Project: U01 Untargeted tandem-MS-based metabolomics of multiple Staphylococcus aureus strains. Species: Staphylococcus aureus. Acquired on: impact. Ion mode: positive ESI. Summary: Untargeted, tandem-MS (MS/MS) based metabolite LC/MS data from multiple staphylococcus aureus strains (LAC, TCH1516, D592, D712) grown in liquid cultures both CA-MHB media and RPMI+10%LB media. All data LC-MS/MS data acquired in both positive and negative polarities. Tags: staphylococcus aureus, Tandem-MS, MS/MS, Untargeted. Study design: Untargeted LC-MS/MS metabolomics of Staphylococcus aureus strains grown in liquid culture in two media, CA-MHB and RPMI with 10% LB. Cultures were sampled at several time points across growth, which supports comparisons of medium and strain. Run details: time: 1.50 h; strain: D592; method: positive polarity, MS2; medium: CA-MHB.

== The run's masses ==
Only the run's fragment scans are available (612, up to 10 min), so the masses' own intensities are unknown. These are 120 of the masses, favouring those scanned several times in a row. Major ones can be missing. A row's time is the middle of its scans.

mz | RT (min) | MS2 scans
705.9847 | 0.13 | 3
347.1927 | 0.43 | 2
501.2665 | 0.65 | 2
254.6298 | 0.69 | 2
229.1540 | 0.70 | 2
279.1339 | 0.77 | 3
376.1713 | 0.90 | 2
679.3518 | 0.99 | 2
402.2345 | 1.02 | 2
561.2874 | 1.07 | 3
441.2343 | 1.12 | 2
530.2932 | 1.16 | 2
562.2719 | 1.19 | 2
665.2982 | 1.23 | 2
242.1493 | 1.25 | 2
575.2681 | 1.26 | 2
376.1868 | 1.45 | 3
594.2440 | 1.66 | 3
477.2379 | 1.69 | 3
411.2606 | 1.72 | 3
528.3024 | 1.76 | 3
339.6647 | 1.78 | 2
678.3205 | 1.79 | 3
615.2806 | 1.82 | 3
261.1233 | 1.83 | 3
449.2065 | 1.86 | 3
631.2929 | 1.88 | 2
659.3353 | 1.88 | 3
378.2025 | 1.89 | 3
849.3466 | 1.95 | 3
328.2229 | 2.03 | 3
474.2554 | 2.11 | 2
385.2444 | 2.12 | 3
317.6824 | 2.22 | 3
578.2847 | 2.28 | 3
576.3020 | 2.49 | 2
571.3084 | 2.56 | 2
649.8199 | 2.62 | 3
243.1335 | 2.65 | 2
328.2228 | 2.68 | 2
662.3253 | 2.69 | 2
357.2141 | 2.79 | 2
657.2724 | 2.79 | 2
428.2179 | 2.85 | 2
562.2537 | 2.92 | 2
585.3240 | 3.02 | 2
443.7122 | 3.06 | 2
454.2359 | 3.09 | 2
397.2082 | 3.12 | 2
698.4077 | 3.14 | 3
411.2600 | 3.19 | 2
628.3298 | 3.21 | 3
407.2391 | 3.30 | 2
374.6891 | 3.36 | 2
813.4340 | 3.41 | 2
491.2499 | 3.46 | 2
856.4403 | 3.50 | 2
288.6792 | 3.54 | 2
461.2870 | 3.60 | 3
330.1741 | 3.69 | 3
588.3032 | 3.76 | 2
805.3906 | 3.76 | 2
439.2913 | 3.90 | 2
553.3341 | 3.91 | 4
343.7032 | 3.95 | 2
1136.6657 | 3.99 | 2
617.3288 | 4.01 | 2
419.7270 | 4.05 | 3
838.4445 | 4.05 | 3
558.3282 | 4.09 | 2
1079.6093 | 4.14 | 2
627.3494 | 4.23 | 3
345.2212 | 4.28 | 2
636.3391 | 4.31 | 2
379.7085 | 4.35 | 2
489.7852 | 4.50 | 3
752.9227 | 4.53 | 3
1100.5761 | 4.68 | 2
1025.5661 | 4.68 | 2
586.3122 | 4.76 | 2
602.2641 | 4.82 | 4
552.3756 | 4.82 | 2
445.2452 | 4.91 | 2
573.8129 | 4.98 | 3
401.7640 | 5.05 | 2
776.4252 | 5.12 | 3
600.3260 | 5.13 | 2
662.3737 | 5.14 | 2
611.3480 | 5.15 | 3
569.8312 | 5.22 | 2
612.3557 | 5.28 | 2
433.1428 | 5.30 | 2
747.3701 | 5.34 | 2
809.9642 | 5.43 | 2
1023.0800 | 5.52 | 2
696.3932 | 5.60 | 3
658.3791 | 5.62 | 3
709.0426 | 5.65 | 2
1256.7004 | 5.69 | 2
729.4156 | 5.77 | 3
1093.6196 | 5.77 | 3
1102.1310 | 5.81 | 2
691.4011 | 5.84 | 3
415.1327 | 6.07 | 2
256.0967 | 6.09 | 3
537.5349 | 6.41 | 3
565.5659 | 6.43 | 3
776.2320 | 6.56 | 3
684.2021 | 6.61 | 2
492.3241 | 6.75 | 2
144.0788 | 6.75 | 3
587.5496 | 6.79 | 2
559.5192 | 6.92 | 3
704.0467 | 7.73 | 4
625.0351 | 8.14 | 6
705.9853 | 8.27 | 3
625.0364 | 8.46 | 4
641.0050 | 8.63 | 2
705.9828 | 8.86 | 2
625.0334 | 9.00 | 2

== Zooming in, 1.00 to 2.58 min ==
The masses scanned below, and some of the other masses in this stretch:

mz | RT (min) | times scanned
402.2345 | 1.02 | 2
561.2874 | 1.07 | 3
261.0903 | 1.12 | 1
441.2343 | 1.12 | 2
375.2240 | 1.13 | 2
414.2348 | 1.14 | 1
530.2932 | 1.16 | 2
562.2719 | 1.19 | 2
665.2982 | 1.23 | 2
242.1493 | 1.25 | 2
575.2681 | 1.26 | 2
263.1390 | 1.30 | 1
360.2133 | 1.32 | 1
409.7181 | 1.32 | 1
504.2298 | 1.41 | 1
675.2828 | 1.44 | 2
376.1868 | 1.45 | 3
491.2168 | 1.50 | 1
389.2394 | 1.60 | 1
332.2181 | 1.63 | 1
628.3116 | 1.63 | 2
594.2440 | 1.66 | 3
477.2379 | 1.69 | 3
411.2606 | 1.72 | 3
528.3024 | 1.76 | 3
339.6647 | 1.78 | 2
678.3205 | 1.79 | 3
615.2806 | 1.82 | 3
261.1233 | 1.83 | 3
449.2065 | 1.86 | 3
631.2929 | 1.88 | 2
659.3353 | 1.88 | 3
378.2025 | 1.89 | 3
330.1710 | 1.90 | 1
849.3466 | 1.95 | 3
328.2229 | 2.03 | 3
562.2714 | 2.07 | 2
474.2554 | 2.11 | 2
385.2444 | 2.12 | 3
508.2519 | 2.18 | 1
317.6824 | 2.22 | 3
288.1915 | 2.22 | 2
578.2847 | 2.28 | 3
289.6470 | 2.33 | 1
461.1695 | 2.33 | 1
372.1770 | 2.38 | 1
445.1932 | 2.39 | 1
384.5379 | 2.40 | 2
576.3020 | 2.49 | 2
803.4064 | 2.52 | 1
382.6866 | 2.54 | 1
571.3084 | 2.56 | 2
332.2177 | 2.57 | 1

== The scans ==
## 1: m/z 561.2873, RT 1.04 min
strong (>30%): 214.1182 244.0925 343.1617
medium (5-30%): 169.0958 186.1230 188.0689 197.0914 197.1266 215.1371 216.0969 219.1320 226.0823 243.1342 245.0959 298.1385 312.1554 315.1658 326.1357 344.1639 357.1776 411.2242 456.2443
Peaks explained: 343.1617 C14H23N4O6+, 244.0925 C9H14N3O5+, 214.1182 C9H16N3O3+. Likely formula C23H40N6O10 ([M+H]+, ion C23H41N6O10+). (p = 1.00). Likely class: Carboxylic acids and derivatives.
Ranked candidates for C23H40N6O10 [M+H]+:
  CCC(C)C(NC(=O)C(CCC(=O)O)NC(=O)C(CC(N)=O)NC(=O)C(N)C(C)C)C(=O)NC(CO)C(=O)O (in silico) (15%)
  other (85%)

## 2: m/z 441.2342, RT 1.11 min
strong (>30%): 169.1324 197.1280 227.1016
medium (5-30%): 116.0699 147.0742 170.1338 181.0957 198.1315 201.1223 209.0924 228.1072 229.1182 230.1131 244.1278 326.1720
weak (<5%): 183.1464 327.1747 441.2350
Fragment formulas: 227.1016 C10H15N2O4+, 197.1280 C10H17N2O2+, 169.1324 C9H17N2O+. Likely formula C20H32N4O7 ([M+H]+, ion C20H33N4O7+). (p = 0.97). Likely class: Polypeptides.
Ranked candidates for C20H32N4O7 [M+H]+:
  CC(C)C(NC(=O)C1CCCN1)C(=O)NC(CCC(=O)O)C(=O)N1CCCC1C(=O)O (in silico) (22%)
  other (78%)

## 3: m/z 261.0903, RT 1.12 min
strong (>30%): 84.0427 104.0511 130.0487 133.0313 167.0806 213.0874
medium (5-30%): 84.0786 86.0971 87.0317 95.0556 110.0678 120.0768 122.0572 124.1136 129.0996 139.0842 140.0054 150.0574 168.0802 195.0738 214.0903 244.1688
Likely formula C10H16N2O4S ([M+H]+, ion C10H17N2O4S+). (p = 0.82). Likely class: Carboxylic acids and derivatives.
Ranked candidates for C10H16N2O4S [M+H]+:
  PyroGlu-Met, CSCCC(NC(=O)C1CCC(=O)N1)C(=O)O (37%)
  other (63%)

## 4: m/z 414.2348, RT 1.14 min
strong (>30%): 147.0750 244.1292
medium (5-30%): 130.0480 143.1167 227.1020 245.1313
Fragments: 227.1020 C10H15N2O4+, 147.0750 C5H11N2O3+, 143.1167 C7H15N2O+. Likely formula C18H31N5O6 ([M+H]+, ion C18H32N5O6+). (p = 1.00). Likely class: Polypeptides.
Ranked candidates for C18H31N5O6 [M+H]+:
  CCC(C)C(NC(=O)CN)C(=O)N1CCCC1C(=O)NC(CCC(N)=O)C(=O)O (in silico) (11%)
  CC(C)CC(NC(=O)CN)C(=O)N1CCCC1C(=O)NC(CCC(N)=O)C(=O)O (in silico) (5%)
  other (84%)

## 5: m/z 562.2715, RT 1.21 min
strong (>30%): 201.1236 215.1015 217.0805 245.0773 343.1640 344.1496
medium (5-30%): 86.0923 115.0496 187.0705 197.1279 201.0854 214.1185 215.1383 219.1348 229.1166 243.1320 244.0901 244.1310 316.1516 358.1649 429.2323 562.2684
Assigned ions: 245.0773 C9H13N2O6+, 217.0805 C8H13N2O5+, 215.1383 C10H19N2O3+, 215.1015 C9H15N2O4+, 214.1185 C9H16N3O3+, 201.1236 C9H17N2O3+. Likely formula C23H39N5O11 ([M+H]+, ion C23H40N5O11+). (p = 0.98)

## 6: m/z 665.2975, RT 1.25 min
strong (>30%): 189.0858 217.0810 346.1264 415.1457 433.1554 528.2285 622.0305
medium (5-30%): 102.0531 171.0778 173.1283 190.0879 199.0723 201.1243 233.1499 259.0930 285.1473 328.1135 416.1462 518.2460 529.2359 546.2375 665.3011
Assigned product ions: 546.2375 C22H36N5O11+, 285.1473 C18H21O3+, 199.0723 C9H7N6+, 173.1283 C8H17N2O2+. Likely formula C26H44N6O14 ([M+H]+, ion C26H45N6O14+). (p = 0.94)

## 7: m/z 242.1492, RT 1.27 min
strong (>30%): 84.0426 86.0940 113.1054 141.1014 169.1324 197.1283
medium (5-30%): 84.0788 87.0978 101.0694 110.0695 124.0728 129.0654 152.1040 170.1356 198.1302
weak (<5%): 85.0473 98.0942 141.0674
Fragments: 197.1283 C10H17N2O2+, 169.1324 C9H17N2O+, 141.1014 C7H13N2O+, 113.1054 C6H13N2+, 110.0695 C5H8N3+, 84.0426 C4H6NO+. Likely formula C11H19N3O3 ([M+H]+, ion C11H20N3O3+). (p = 0.96). Likely class: Carboxylic acids and derivatives.
Ranked candidates for C11H19N3O3 [M+H]+:
  CC(C)CC1NC(=O)C(CCC(N)=O)NC1=O (51%)
  3-(5-butan-2-yl-3,6-dioxopiperazin-2-yl)propanamide, CCC(C)C1NC(=O)C(CCC(N)=O)NC1=O (in silico) (4%)
  other (45%)

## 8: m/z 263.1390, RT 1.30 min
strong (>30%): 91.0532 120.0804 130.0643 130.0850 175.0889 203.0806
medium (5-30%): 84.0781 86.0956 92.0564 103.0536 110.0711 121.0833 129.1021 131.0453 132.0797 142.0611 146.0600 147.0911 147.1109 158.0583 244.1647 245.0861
Likely formula C14H18N2O3 ([M+H]+, ion C14H19N2O3+). This scan alone may not settle the call. (p = 0.77)

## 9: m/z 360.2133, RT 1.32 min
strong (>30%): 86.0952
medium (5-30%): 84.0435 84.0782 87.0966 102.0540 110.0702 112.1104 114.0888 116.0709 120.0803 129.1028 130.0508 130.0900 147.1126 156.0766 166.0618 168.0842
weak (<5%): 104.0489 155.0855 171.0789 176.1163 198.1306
Assigned product ions: 110.0702 C5H8N3+, 86.0952 C5H12N+, 84.0435 C4H6NO+. Ion formula probably C16H30N3O6+. (p = 0.60).
Ranked candidates for C16H29N3O6 [M+H]+:
  Leu-Glu-Val, CC(C)CC(N)C(=O)NC(CCC(=O)O)C(=O)NC(C(=O)O)C(C)C (20%)
  Leu-Ile-Asp, CCC(C)C(NC(=O)C(N)CC(C)C)C(=O)NC(CC(=O)O)C(=O)O (5%)
  Leu-Leu-Asp, CC(C)CC(N)C(=O)NC(CC(C)C)C(=O)NC(CC(=O)O)C(=O)O (4%)
  Ile-Ile-Asp, CCC(C)C(N)C(=O)NC(C(=O)NC(CC(=O)O)C(=O)O)C(C)CC (3%)
  other (68%)

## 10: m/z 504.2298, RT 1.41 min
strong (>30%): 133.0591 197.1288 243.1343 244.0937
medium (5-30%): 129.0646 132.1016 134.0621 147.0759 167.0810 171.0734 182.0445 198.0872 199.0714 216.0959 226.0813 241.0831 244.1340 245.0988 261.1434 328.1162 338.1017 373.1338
Assigned product ions: 243.1343 C11H19N2O4+, 197.1288 C10H17N2O2+, 133.0591 C4H9N2O3+. Likely formula C20H33N5O10 ([M+H]+, ion C20H34N5O10+). (p = 0.97)

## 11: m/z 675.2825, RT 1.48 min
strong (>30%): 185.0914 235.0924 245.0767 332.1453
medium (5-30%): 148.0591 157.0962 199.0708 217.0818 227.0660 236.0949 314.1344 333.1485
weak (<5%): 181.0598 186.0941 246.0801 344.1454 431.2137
Likely formula C27H42N6O14 ([M+H]+, ion C27H43N6O14+). (p = 0.99)

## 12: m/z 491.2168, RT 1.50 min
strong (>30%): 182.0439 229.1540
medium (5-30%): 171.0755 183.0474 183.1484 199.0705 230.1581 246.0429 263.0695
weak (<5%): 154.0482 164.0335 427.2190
Assigned product ions: 246.0429 C9H12NO5S+, 229.1540 C11H21N2O3+, 182.0439 C8H8NO4+, 171.0755 C7H11N2O3+. Likely formula C20H34N4O8S ([M+H]+, ion C20H35N4O8S+). (p = 0.98)

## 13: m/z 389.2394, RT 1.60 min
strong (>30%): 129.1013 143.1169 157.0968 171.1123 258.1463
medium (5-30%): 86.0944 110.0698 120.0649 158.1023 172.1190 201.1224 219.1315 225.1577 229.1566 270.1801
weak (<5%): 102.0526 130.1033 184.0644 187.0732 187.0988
Peaks explained: 219.1315 C9H19N2O4+, 201.1224 C9H17N2O3+, 171.1123 C8H15N2O2+, 157.0968 C7H13N2O2+, 143.1169 C7H15N2O+, 129.1013 C6H13N2O+. Likely formula C17H32N4O6 ([M+H]+, ion C17H33N4O6+). (p = 0.99). Likely class: Polypeptides.
Ranked candidates for C17H32N4O6 [M+H]+:
  CC(C)CC(N)C(=O)NCC(=O)NC(C(=O)NC(C(=O)O)C(C)O)C(C)C (in silico) (7%)
  CCC(C)C(N)C(=O)NCC(=O)NC(C(=O)NC(C(=O)O)C(C)O)C(C)C (in silico) (6%)
  other (87%)

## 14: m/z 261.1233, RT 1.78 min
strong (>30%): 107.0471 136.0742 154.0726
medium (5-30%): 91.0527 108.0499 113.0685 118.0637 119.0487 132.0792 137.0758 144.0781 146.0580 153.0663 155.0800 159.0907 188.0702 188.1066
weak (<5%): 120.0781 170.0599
Fragment formulas: 146.0580 C9H8NO+, 136.0742 C8H10NO+. [M+H]+ of C14H16N2O3; probably cyclo(tyrosyl-prolyl), O=C1NC(Cc2ccc(O)cc2)C(=O)N2CCCC12 or a near isomer. (p = 0.88) Likely class: Carboxylic acids and derivatives.

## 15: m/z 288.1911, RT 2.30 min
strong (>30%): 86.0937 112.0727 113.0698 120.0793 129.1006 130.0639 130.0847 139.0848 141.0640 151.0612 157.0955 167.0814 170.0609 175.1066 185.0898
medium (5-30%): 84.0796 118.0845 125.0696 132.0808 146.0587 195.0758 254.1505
Likely formula C13H25N3O4 ([M+H]+, ion C13H26N3O4+). This scan alone may not settle the call. (p = 0.83).
Ranked candidates for C13H25N3O4 [M+H]+:
  Leu-Gly-Val, CC(C)CC(N)C(=O)NCC(=O)NC(C(=O)O)C(C)C (16%)
  Ile-Gly-Val, CCC(C)C(N)C(=O)NCC(=O)NC(C(=O)O)C(C)C (6%)
  Gly-Ile-Val, CCC(C)C(NC(=O)CN)C(=O)NC(C(=O)O)C(C)C (6%)
  Gly-Leu-Val, CC(C)CC(NC(=O)CN)C(=O)NC(C(=O)O)C(C)C (4%)
  other (68%)

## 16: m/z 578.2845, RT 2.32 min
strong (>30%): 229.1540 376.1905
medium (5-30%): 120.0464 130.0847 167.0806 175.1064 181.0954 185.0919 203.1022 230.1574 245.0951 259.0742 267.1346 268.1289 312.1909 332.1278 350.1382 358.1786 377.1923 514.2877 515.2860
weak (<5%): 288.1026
Peaks explained: 229.1540 C11H21N2O3+, 185.0919 C8H13N2O3+. Likely formula C24H43N5O9S ([M+H]+, ion C24H44N5O9S+). (p = 0.87)

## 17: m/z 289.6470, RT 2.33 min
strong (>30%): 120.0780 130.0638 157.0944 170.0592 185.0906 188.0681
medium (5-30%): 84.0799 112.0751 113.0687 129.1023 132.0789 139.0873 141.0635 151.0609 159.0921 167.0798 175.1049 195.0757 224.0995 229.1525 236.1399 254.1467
Fragments with one fitting formula: 84.0799 C5H10N+. Often a marker: 84.0799 (lysine or pipecolate immonium); isomers are possible.

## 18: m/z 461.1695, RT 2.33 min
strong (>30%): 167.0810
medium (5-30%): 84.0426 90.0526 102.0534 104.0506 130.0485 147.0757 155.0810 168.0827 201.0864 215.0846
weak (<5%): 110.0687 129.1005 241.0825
Peaks explained: 201.0864 C8H13N2O4+, 167.0810 C8H11N2O2+, 155.0810 C7H11N2O2+, 147.0757 C5H11N2O3+, 130.0485 C5H8NO3+, 129.1005 C6H13N2O+. Ion formula probably C18H29N4O8S+. (p = 0.85)

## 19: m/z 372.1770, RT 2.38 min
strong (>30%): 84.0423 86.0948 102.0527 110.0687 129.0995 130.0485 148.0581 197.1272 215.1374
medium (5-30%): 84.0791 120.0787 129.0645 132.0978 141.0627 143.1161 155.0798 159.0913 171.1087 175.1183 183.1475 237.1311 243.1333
Ion formula probably C16H26N3O7+. This scan alone may not settle the call. (p = 0.68)

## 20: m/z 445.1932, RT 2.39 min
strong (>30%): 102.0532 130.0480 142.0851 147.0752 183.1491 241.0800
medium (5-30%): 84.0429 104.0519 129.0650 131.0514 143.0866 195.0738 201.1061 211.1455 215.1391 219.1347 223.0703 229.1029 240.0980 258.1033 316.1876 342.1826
Fragments with one fitting formula: 102.0532 C4H8NO2+.

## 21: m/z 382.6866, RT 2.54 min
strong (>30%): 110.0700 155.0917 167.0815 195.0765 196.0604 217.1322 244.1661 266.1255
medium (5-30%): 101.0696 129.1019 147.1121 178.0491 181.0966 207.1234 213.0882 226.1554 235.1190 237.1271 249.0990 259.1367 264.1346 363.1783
Fragments with one fitting formula: 101.0696 C4H9N2O+.

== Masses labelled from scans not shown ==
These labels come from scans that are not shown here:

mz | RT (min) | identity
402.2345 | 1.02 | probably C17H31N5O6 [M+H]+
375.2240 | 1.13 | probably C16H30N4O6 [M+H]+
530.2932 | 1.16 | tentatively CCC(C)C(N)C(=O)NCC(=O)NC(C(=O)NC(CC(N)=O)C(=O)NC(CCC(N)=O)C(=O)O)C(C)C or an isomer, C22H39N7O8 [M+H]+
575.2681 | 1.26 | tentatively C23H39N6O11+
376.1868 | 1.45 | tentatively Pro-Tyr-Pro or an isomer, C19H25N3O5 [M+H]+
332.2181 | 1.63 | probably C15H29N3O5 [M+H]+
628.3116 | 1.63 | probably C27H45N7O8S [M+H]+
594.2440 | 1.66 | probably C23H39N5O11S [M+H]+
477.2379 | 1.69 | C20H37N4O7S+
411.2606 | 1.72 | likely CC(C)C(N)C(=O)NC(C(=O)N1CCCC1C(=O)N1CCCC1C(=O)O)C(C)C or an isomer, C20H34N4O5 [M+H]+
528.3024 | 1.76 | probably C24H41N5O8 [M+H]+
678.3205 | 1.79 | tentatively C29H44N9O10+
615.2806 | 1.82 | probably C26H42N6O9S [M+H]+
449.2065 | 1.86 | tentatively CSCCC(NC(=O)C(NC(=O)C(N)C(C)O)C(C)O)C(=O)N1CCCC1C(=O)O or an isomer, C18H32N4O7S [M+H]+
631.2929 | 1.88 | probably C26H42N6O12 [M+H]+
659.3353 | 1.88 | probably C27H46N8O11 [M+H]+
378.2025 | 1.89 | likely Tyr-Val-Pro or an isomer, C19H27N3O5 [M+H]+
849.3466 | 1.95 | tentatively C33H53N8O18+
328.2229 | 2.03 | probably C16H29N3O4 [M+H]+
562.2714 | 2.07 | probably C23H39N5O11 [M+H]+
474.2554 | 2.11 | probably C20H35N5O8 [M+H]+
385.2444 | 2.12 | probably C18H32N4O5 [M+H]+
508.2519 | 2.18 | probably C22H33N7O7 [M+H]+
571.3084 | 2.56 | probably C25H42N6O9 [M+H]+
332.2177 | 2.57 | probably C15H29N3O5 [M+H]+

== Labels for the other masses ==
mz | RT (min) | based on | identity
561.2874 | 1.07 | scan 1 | probably C23H40N6O10 [M+H]+
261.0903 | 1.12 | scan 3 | probably C10H16N2O4S [M+H]+
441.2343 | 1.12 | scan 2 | probably C20H32N4O7 [M+H]+
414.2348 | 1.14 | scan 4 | probably C18H31N5O6 [M+H]+
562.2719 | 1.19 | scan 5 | probably C23H39N5O11 [M+H]+
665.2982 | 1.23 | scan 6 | probably C26H44N6O14 [M+H]+
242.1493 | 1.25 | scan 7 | probably C11H19N3O3 [M+H]+
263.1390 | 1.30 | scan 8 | probably C14H18N2O3 [M+H]+
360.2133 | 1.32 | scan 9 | tentatively C16H30N3O6+
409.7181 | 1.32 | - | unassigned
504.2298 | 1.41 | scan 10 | probably C20H33N5O10 [M+H]+
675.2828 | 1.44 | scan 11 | probably C27H42N6O14 [M+H]+
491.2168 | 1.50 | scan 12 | probably C20H34N4O8S [M+H]+
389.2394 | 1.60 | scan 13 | probably C17H32N4O6 [M+H]+
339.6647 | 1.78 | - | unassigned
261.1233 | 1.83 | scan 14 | likely cyclo(tyrosyl-prolyl) or an isomer, C14H16N2O3 [M+H]+
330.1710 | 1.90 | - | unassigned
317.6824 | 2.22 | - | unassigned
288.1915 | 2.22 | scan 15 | probably C13H25N3O4 [M+H]+
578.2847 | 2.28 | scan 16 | probably C24H43N5O9S [M+H]+
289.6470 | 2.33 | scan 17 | unassigned
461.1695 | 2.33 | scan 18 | tentatively C18H29N4O8S+
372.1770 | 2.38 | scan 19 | tentatively C16H26N3O7+
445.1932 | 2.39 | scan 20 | unassigned
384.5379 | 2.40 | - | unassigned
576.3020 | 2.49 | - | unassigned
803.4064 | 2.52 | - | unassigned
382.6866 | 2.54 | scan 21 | unassigned